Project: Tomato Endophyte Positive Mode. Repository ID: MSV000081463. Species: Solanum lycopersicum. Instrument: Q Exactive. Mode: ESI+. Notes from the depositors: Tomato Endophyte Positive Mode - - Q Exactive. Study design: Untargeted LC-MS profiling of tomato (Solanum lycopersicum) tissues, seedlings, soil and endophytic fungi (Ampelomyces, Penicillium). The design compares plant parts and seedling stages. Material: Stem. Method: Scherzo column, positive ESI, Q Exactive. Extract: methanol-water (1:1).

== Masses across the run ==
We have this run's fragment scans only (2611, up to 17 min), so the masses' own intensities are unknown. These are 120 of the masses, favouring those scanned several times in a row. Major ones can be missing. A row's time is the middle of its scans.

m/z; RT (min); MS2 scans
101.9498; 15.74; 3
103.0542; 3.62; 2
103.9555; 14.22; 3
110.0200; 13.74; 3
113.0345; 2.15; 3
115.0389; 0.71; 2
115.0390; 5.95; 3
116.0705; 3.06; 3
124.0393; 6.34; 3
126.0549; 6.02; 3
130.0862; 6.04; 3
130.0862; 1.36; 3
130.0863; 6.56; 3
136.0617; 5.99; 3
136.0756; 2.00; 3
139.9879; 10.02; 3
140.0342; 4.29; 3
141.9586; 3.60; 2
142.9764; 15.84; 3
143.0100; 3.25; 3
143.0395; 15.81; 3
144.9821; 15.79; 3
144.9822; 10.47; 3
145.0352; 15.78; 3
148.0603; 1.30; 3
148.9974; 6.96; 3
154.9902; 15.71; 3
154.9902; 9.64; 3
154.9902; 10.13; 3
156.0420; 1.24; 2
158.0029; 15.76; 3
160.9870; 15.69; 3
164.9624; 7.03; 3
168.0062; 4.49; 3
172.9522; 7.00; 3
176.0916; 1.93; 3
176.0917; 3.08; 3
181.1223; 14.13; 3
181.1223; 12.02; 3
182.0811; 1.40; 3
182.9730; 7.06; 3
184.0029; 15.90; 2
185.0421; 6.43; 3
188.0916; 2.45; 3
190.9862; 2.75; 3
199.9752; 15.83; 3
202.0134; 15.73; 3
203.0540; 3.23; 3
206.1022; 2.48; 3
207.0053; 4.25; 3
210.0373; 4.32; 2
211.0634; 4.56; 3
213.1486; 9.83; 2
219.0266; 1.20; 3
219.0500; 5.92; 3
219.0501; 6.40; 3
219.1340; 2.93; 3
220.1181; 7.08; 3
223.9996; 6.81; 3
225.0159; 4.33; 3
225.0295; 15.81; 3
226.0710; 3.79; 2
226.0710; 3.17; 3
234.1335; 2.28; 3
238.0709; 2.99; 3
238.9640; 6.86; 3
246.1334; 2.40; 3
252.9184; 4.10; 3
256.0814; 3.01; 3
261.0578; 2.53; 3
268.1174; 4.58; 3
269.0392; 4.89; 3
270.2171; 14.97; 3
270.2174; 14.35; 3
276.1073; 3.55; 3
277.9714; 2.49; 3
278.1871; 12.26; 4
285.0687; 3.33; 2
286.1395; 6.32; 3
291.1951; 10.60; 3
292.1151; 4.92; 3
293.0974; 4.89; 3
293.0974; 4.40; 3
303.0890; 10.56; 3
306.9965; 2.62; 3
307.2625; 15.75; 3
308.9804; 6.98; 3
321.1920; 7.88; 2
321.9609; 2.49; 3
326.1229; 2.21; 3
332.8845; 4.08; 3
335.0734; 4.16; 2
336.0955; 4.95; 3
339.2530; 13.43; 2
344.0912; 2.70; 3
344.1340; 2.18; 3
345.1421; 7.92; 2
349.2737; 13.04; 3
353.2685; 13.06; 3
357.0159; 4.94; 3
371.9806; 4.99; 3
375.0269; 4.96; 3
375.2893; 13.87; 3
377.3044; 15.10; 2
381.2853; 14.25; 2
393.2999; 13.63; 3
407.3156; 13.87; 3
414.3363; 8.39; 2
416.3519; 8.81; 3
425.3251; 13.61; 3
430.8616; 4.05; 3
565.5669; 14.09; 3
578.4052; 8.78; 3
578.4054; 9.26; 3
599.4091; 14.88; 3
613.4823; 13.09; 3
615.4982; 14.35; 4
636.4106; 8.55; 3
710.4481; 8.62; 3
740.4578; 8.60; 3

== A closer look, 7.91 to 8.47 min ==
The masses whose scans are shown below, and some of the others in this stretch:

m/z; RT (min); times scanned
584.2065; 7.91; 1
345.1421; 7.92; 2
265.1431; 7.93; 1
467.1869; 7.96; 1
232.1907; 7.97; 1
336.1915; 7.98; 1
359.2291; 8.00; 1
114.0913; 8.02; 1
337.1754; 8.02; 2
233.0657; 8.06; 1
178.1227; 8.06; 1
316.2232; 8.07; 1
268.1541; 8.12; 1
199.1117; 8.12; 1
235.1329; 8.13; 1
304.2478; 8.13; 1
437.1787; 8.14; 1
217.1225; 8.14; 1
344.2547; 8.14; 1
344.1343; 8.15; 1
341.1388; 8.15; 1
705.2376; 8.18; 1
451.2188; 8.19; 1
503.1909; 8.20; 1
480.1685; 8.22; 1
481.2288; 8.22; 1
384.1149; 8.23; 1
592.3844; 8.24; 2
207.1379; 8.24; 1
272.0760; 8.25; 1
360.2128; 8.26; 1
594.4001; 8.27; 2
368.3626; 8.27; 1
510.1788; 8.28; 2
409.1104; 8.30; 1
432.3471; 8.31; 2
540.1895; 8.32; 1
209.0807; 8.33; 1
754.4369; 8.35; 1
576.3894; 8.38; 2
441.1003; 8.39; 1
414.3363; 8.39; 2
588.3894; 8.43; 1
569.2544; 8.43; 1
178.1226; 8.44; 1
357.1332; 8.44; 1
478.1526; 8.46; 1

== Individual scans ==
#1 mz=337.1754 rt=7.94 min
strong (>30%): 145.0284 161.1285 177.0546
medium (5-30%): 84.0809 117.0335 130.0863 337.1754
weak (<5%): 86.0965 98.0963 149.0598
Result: Ion C17H25N2O5+, likely [M+H]+ of C17H24N2O5; structure open.
Ranked candidates for C17H24N2O5 [M+H]+: CNC(CCCCNC(=O)C=Cc1ccc(O)c(OC)c1)C(=O)O (in silico): 0.09; CNCCCCC(NC(=O)C=Cc1ccc(O)c(OC)c1)C(=O)O (in silico): 0.06; none of these: 0.85
Peaks: 84.0809 = C5H10N+; 117.0335 = C8H5O+; 130.0863 = C6H12NO2+; 145.0284 = C9H5O2+; 161.1285 = C7H17N2O2+; 177.0546 = C10H9O3+; 337.1754 = C17H25N2O5+ precursor

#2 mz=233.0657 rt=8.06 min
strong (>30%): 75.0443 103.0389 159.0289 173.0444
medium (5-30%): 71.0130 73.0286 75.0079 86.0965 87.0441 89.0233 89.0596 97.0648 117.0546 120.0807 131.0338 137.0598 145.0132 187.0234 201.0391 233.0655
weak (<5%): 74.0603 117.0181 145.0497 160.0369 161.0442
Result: Mass differences fit C2H4O2 to 173.0444, C6H10O5 to 71.0130. Fragments with one fitting formula: 117.0546 C5H9O3+, 103.0389 C4H7O3+, 97.0648 C6H9O+, 89.0596 C4H9O2+, 89.0233 C3H5O3+, 87.0441 C4H7O2+, 75.0443 C3H7O2+, 75.0079 C2H3O3+, 73.0286 C3H5O2+, 71.0130 C3H3O2+.

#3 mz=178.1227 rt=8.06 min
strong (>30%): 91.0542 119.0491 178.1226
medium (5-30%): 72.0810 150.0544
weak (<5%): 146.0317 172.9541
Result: Ion formula C11H16NO+; adduct and structure open.
Ranked candidates for C11H16NO [M]+: [(E)-2-(4-hydroxyphenyl)ethenyl]-trimethylazanium, C[N+](C)(C)C=Cc1ccc(O)cc1: 0.12; trimethyl(phenacyl)azanium, C[N+](C)(C)CC(=O)c1ccccc1: 0.10; trimethyl-(4-methylbenzoyl)azanium, Cc1ccc(C(=O)[N+](C)(C)C)cc1: 0.06; (2-formylphenyl)methyl-trimethylazanium, C[N+](C)(C)Cc1ccccc1C=O: 0.05; none of these: 0.67
Peaks: 72.0810 = C4H10N+; 91.0542 = C7H7+; 119.0491 = C8H7O+; 178.1226 = C11H16NO+ precursor

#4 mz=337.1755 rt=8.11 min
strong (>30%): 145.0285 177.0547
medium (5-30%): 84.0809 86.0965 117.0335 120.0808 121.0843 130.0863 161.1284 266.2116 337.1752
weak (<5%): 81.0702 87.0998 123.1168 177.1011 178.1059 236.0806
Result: Ion C17H25N2O5+, likely [M+H]+ of C17H24N2O5; structure open.
Ranked candidates for C17H24N2O5 [M+H]+: CNC(CCCCNC(=O)C=Cc1ccc(O)c(OC)c1)C(=O)O (in silico): 0.09; CNCCCCC(NC(=O)C=Cc1ccc(O)c(OC)c1)C(=O)O (in silico): 0.06; none of these: 0.85
Peaks: 84.0809 = C5H10N+; 86.0965 = C5H12N+; 117.0335 = C8H5O+; 120.0808 = C8H10N+; 130.0863 = C6H12NO2+; 145.0285 = C9H5O2+; 161.1284 = C7H17N2O2+; 177.0547 = C10H9O3+; 337.1752 = C17H25N2O5+ precursor

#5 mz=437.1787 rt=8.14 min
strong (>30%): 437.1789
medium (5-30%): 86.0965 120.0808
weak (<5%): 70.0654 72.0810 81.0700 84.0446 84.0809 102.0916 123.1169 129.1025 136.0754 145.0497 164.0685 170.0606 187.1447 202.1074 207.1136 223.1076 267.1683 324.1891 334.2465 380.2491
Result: Fragments with one fitting formula: 129.1025 C6H13N2O+, 123.1169 C9H15+, 120.0808 C8H10N+, 102.0916 C5H12NO+, 86.0965 C5H12N+, 84.0809 C5H10N+, 84.0446 C4H6NO+, 72.0810 C4H10N+, 70.0654 C4H8N+. Commonly read as 120.0808 (phenylalanine immonium), 86.0965 (leucine or isoleucine immonium), 84.0809 (lysine or pipecolate immonium), though other structures fit.

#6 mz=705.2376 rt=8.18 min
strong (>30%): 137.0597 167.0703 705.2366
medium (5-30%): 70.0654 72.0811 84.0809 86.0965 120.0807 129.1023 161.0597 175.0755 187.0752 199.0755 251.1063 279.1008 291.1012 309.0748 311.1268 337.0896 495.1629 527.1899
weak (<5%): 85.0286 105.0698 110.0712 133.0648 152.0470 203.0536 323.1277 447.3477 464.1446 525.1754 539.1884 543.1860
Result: Formula only (level 4): ion C26H45N2O18S+; adduct uncertain.
Peaks: 70.0654 = C4H8N+; 72.0811 = C4H10N+; 84.0809 = C5H10N+; 86.0965 = C5H12N+; 120.0807 = C8H10N+; 129.1023 = C6H13N2O+; 133.0648 = C9H9O+; 137.0597 = C8H9O2+; 161.0597 = C10H9O2+; 167.0703 = C9H11O3+; 175.0755 = C11H11O2+; 187.0752 = C12H11O2+; 464.1446 = C15H30NO13S+; 495.1629 = C19H31N2O11S+; 525.1754 = C20H33N2O12S+; 527.1899 = C20H35N2O12S+; 705.2366 = C26H45N2O18S+ precursor

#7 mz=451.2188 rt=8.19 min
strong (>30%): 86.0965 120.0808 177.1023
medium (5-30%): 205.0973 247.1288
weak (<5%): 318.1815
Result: Ion C21H31N4O7+, likely [M+H]+ of C21H30N4O7; structure open. Class: Polypeptides. This scan alone may not settle the call.
Peaks: 86.0965 = C5H12N+; 120.0808 = C8H10N+; 177.1023 = C10H13N2O+; 205.0973 = C11H13N2O2+; 247.1288 = C10H19N2O5+

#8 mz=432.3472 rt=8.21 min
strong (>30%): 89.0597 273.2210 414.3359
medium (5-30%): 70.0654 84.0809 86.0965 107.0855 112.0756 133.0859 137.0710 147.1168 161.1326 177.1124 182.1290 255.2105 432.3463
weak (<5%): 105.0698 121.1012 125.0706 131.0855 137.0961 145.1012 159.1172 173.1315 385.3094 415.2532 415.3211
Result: Ion C27H46NO3+, likely [M+H]+ of C27H45NO3; structure open. Class: Steroids and steroid derivatives.
Ranked candidates for C27H45NO3 [M+H]+: CC1CNC2(OC3CC4C5CCC6CC(O)CCC6(C)C5CCC4(C)C3C2C)C(O)C1: 0.10; none of these: 0.90
Peaks: 70.0654 = C4H8N+; 84.0809 = C5H10N+; 86.0965 = C5H12N+; 107.0855 = C8H11+; 112.0756 = C6H10NO+; 145.1012 = C11H13+; 147.1168 = C11H15+; 159.1172 = C12H15+; 161.1326 = C12H17+; 255.2105 = C19H27+; 273.2210 = C19H29O+; 414.3359 = C27H44NO2+; 415.3211 = C27H43O3+; 432.3463 = C27H46NO3+ precursor

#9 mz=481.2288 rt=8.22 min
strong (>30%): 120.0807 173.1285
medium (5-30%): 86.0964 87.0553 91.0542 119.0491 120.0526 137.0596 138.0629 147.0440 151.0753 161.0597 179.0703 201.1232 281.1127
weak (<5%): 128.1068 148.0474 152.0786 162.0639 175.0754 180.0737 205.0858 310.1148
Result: Ion C22H33N4O8+, likely [M+H]+ of C22H32N4O8; structure open. Class: Polypeptides.
Ranked candidates for C22H32N4O8 [M+H]+: CC(C)CC(NC(=O)C(N)CO)C(=O)NC(Cc1ccccc1)C(=O)NC(CC(=O)O)C(=O)O (in silico): 0.15; CCC(C)C(NC(=O)C(N)CO)C(=O)NC(Cc1ccccc1)C(=O)NC(CC(=O)O)C(=O)O (in silico): 0.06; none of these: 0.79
Peaks: 86.0964 = C5H12N+; 87.0553 = C3H7N2O+; 91.0542 = C7H7+; 119.0491 = C8H7O+; 120.0807 = C8H10N+; 137.0596 = C8H9O2+; 147.0440 = C9H7O2+; 151.0753 = C9H11O2+; 161.0597 = C10H9O2+; 173.1285 = C8H17N2O2+; 175.0754 = C11H11O2+; 179.0703 = C10H11O3+; 201.1232 = C9H17N2O3+; 281.1127 = C13H17N2O5+

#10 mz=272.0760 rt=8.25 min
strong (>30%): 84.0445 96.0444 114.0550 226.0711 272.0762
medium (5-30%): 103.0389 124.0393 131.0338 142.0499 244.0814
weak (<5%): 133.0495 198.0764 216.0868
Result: Ion formula C11H14NO7+; adduct and structure open.
Peaks: 84.0445 = C4H6NO+; 96.0444 = C5H6NO+; 103.0389 = C4H7O3+; 114.0550 = C5H8NO2+; 124.0393 = C6H6NO2+; 131.0338 = C5H7O4+; 142.0499 = C6H8NO3+; 198.0764 = C9H12NO4+; 226.0711 = C10H12NO5+; 244.0814 = C10H14NO6+; 272.0762 = C11H14NO7+ precursor

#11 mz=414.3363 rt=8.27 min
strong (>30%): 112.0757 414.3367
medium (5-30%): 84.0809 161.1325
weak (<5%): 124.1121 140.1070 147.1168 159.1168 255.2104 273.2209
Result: Appears at about the same time as scan 8, and the two masses fit one molecule, C27H45NO3, as [M+H]+ there and [M+H-H2O]+ here. The ion is then C27H44NO2+.
Peaks: 84.0809 = C5H10N+; 112.0757 = C6H10NO+; 124.1121 = C8H14N+; 161.1325 = C12H17+; 255.2104 = C19H27+; 273.2209 = C19H29O+; 414.3367 = C27H44NO2+ precursor

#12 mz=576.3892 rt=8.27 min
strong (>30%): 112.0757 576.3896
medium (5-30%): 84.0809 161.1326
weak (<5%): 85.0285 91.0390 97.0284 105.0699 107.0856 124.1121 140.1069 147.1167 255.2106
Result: Ion formula probably C33H54NO7+.
Peaks: 84.0809 = C5H10N+; 85.0285 = C4H5O2+; 112.0757 = C6H10NO+; 124.1121 = C8H14N+; 147.1167 = C11H15+; 161.1326 = C12H17+; 255.2106 = C19H27+; 576.3896 = C33H54NO7+ precursor

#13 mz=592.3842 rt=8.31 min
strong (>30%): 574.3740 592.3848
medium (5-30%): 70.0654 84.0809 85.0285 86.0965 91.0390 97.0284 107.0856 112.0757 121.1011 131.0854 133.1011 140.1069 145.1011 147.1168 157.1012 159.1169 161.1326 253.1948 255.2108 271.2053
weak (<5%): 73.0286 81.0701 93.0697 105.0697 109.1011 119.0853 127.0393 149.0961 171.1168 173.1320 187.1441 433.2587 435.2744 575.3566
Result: Ion C33H54NO8+, likely [M+H]+ of C33H53NO8; structure open. Class: Steroids and steroid derivatives.
Ranked candidates for C33H53NO8 [M+H]+: CC1CNC2(OC3CC4C5CC=C6CC(OC7OC(CO)C(O)C(O)C7O)CCC6(C)C5CCC4(C)C3C2C)C(O)C1 (in silico): 0.15; none of these: 0.85
Peaks: 70.0654 = C4H8N+; 73.0286 = C3H5O2+; 81.0701 = C6H9+; 84.0809 = C5H10N+; 85.0285 = C4H5O2+; 86.0965 = C5H12N+; 91.0390 = C3H7O3+; 97.0284 = C5H5O2+; 107.0856 = C8H11+; 112.0757 = C6H10NO+; 119.0853 = C9H11+; 121.1011 = C9H13+; 131.0854 = C10H11+; 133.1011 = C10H13+; 140.1069 = C8H14NO+; 145.1011 = C11H13+; 147.1168 = C11H15+; 149.0961 = C10H13O+; 157.1012 = C12H13+; 159.1169 = C12H15+; 161.1326 = C12H17+; 171.1168 = C13H15+; 173.1320 = C13H17+; 253.1948 = C19H25+; 255.2108 = C19H27+; 271.2053 = C19H27O+; 433.2587 = C25H37O6+; 435.2744 = C25H39O6+; 574.3740 = C33H52NO7+; 575.3566 = C33H51O8+; 592.3848 = C33H54NO8+ precursor

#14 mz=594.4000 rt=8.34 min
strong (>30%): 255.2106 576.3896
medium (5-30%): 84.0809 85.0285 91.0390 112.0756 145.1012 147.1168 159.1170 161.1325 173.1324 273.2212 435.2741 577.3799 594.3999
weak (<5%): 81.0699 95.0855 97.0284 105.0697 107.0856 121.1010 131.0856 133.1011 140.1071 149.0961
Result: Ion C33H56NO8+, likely [M+H]+ of C33H55NO8; structure open. Class: Steroids and steroid derivatives.
Ranked candidates for C33H55NO8 [M+H]+: CC1CNC2(OC3CC4C5CCC6CC(OC7OC(CO)C(O)C(O)C7O)CCC6(C)C5CCC4(C)C3C2C)C(O)C1 (in silico): 0.12; none of these: 0.88
Peaks: 84.0809 = C5H10N+; 85.0285 = C4H5O2+; 91.0390 = C3H7O3+; 105.0697 = C8H9+; 107.0856 = C8H11+; 112.0756 = C6H10NO+; 131.0856 = C10H11+; 145.1012 = C11H13+; 147.1168 = C11H15+; 159.1170 = C12H15+; 161.1325 = C12H17+; 173.1324 = C13H17+; 255.2106 = C19H27+; 273.2212 = C19H29O+; 435.2741 = C25H39O6+; 576.3896 = C33H54NO7+; 594.3999 = C33H56NO8+ precursor

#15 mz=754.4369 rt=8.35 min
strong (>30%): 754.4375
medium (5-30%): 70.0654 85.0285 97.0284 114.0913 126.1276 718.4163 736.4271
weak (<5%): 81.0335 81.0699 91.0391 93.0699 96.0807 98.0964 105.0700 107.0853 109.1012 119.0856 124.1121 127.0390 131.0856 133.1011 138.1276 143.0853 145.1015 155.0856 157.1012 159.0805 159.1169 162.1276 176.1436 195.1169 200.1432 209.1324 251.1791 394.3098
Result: Ion C39H64NO13+, likely [M+H]+ of C39H63NO13; structure open. Class: Steroids and steroid derivatives.
Ranked candidates for C39H63NO13 [M+H]+: CC1CCC2(NC1)OC1CC3C4CC=C5CC(OC6OC(CO)C(OC7OC(CO)C(O)C(O)C7O)C(O)C6O)CCC5(C)C4CC(O)C3(C)C1C2C (in silico): 0.15; none of these: 0.85
Peaks: 70.0654 = C4H8N+; 81.0335 = C5H5O+; 81.0699 = C6H9+; 85.0285 = C4H5O2+; 91.0391 = C3H7O3+; 93.0699 = C7H9+; 96.0807 = C6H10N+; 97.0284 = C5H5O2+; 98.0964 = C6H12N+; 105.0700 = C8H9+; 107.0853 = C8H11+; 109.1012 = C8H13+; 114.0913 = C6H12NO+; 119.0856 = C9H11+; 124.1121 = C8H14N+; 126.1276 = C8H16N+; 127.0390 = C6H7O3+; 131.0856 = C10H11+; 133.1011 = C10H13+; 138.1276 = C9H16N+; 143.0853 = C11H11+; 145.1015 = C11H13+; 155.0856 = C12H11+; 157.1012 = C12H13+; 159.0805 = C11H11O+; 159.1169 = C12H15+; 162.1276 = C11H16N+; 176.1436 = C12H18N+; 195.1169 = C15H15+; 200.1432 = C14H18N+; 209.1324 = C16H17+; 251.1791 = C19H23+; 394.3098 = C27H40NO+; 718.4163 = C39H60NO11+; 736.4271 = C39H62NO12+; 754.4375 = C39H64NO13+ precursor

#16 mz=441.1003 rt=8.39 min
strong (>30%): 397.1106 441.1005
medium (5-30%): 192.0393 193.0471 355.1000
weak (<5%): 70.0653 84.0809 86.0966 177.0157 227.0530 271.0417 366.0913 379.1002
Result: Ion C17H22NaO12+, likely [M+Na]+ of C17H22O12; structure open. Class: Organooxygen compounds.
Ranked candidates for C17H22O12 [M+Na]+: COc1cc(O)cc(OC)c1OC1OC(COC(=O)CC(=O)O)C(O)C(O)C1O (in silico): 0.13; COc1cc(OC2OC(COC(=O)CC(=O)O)C(O)C(O)C2O)cc(OC)c1O (in silico): 0.11; none of these: 0.76
Peaks: 177.0157 = C7H6NaO4+; 192.0393 = C8H9NaO4+•; 193.0471 = C8H10NaO4+; 227.0530 = C8H12NaO6+; 271.0417 = C9H12NaO8+; 355.1000 = C14H20NaO9+; 397.1106 = C16H22NaO10+; 441.1005 = C17H22NaO12+ precursor

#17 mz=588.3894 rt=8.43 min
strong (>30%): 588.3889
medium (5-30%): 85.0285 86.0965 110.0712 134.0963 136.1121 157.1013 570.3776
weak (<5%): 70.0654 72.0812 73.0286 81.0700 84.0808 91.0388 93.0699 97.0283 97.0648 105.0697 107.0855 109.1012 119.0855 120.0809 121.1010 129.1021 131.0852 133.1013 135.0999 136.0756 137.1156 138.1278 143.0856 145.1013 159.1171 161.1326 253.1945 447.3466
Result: Ion formula probably C34H54NO7+.
Peaks: 70.0654 = C4H8N+; 72.0812 = C4H10N+; 73.0286 = C3H5O2+; 81.0700 = C6H9+; 84.0808 = C5H10N+; 85.0285 = C4H5O2+; 86.0965 = C5H12N+; 91.0388 = C3H7O3+; 93.0699 = C7H9+; 97.0283 = C5H5O2+; 97.0648 = C6H9O+; 105.0697 = C8H9+; 107.0855 = C8H11+; 109.1012 = C8H13+; 119.0855 = C9H11+; 120.0809 = C8H10N+; 121.1010 = C9H13+; 131.0852 = C10H11+; 133.1013 = C10H13+; 134.0963 = C9H12N+; 136.0756 = C8H10NO+; 136.1121 = C9H14N+; 138.1278 = C9H16N+; 143.0856 = C11H11+; 145.1013 = C11H13+; 157.1013 = C12H13+; 159.1171 = C12H15+; 161.1326 = C12H17+; 253.1945 = C19H25+; 447.3466 = C28H47O4+; 570.3776 = C34H52NO6+; 588.3889 = C34H54NO7+ precursor

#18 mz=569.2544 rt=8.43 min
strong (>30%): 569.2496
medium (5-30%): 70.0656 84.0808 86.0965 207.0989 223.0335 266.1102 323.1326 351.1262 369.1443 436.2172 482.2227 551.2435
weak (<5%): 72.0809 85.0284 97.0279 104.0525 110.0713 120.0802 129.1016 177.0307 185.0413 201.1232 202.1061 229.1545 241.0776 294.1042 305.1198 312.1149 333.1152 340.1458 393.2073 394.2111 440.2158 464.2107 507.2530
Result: Mass differences fit H2O to 551.2435. Fragments with one fitting formula: 120.0802 C8H10N+, 110.0713 C5H8N3+, 86.0965 C5H12N+, 85.0284 C4H5O2+, 84.0808 C5H10N+, 72.0809 C4H10N+, 70.0656 C4H8N+. Commonly read as 120.0802 (phenylalanine immonium), 86.0965 (leucine or isoleucine immonium), 84.0808 (lysine or pipecolate immonium), though other structures fit.

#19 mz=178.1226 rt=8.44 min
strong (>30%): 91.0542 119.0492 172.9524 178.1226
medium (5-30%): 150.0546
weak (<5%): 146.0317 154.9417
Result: Ion formula C11H16NO+; adduct and structure open.
Peaks: 91.0542 = C7H7+; 119.0492 = C8H7O+; 178.1226 = C11H16NO+ precursor

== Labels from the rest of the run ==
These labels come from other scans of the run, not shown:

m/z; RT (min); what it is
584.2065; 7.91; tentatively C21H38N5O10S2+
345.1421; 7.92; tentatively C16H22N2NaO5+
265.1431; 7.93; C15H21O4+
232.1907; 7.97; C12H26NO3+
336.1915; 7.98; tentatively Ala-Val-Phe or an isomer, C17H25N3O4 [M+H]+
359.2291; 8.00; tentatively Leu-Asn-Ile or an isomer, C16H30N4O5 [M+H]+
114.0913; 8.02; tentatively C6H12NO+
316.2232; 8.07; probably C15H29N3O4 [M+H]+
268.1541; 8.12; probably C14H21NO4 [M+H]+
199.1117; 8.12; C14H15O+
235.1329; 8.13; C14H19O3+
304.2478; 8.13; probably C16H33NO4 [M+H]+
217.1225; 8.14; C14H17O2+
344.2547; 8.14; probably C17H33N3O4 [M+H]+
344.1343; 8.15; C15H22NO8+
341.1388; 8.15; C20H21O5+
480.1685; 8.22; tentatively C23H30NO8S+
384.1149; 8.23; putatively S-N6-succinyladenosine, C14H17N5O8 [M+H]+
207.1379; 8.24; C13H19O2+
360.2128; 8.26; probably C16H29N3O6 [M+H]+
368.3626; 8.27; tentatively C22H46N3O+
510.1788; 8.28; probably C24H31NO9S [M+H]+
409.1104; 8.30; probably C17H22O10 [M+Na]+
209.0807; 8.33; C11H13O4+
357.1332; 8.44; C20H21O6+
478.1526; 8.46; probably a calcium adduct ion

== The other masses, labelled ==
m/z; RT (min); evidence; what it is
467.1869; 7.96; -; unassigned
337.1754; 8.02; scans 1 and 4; probably C17H24N2O5 [M+H]+
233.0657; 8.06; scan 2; unassigned
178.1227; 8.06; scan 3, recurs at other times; C11H16NO+ (perhaps background, or a peak's tail)
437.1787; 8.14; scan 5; unassigned
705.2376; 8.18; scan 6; C26H45N2O18S+
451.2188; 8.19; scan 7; probably C21H30N4O7 [M+H]+
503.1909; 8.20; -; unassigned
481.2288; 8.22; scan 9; probably C22H32N4O8 [M+H]+
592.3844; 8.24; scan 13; probably C33H53NO8 [M+H]+
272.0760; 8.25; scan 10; C11H14NO7+
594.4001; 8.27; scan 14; probably C33H55NO8 [M+H]+
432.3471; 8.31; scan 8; probably C27H45NO3 [M+H]+
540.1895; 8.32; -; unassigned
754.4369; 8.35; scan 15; probably C39H63NO13 [M+H]+
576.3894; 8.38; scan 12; tentatively C33H54NO7+
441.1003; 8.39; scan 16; probably C17H22O12 [M+Na]+
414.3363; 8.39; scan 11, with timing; probably [M+H-H2O]+ of the molecule that gives 432.3471 (C27H45NO3)
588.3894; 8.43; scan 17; tentatively C34H54NO7+
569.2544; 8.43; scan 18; unassigned
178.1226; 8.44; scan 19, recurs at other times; C11H16NO+ (perhaps background, or a peak's tail)

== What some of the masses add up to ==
- At 8.31 min, 2 masses probably come from one molecule, C27H45NO3: 432.3471 [M+H]+ and 414.3363 [M+H-H2O]+.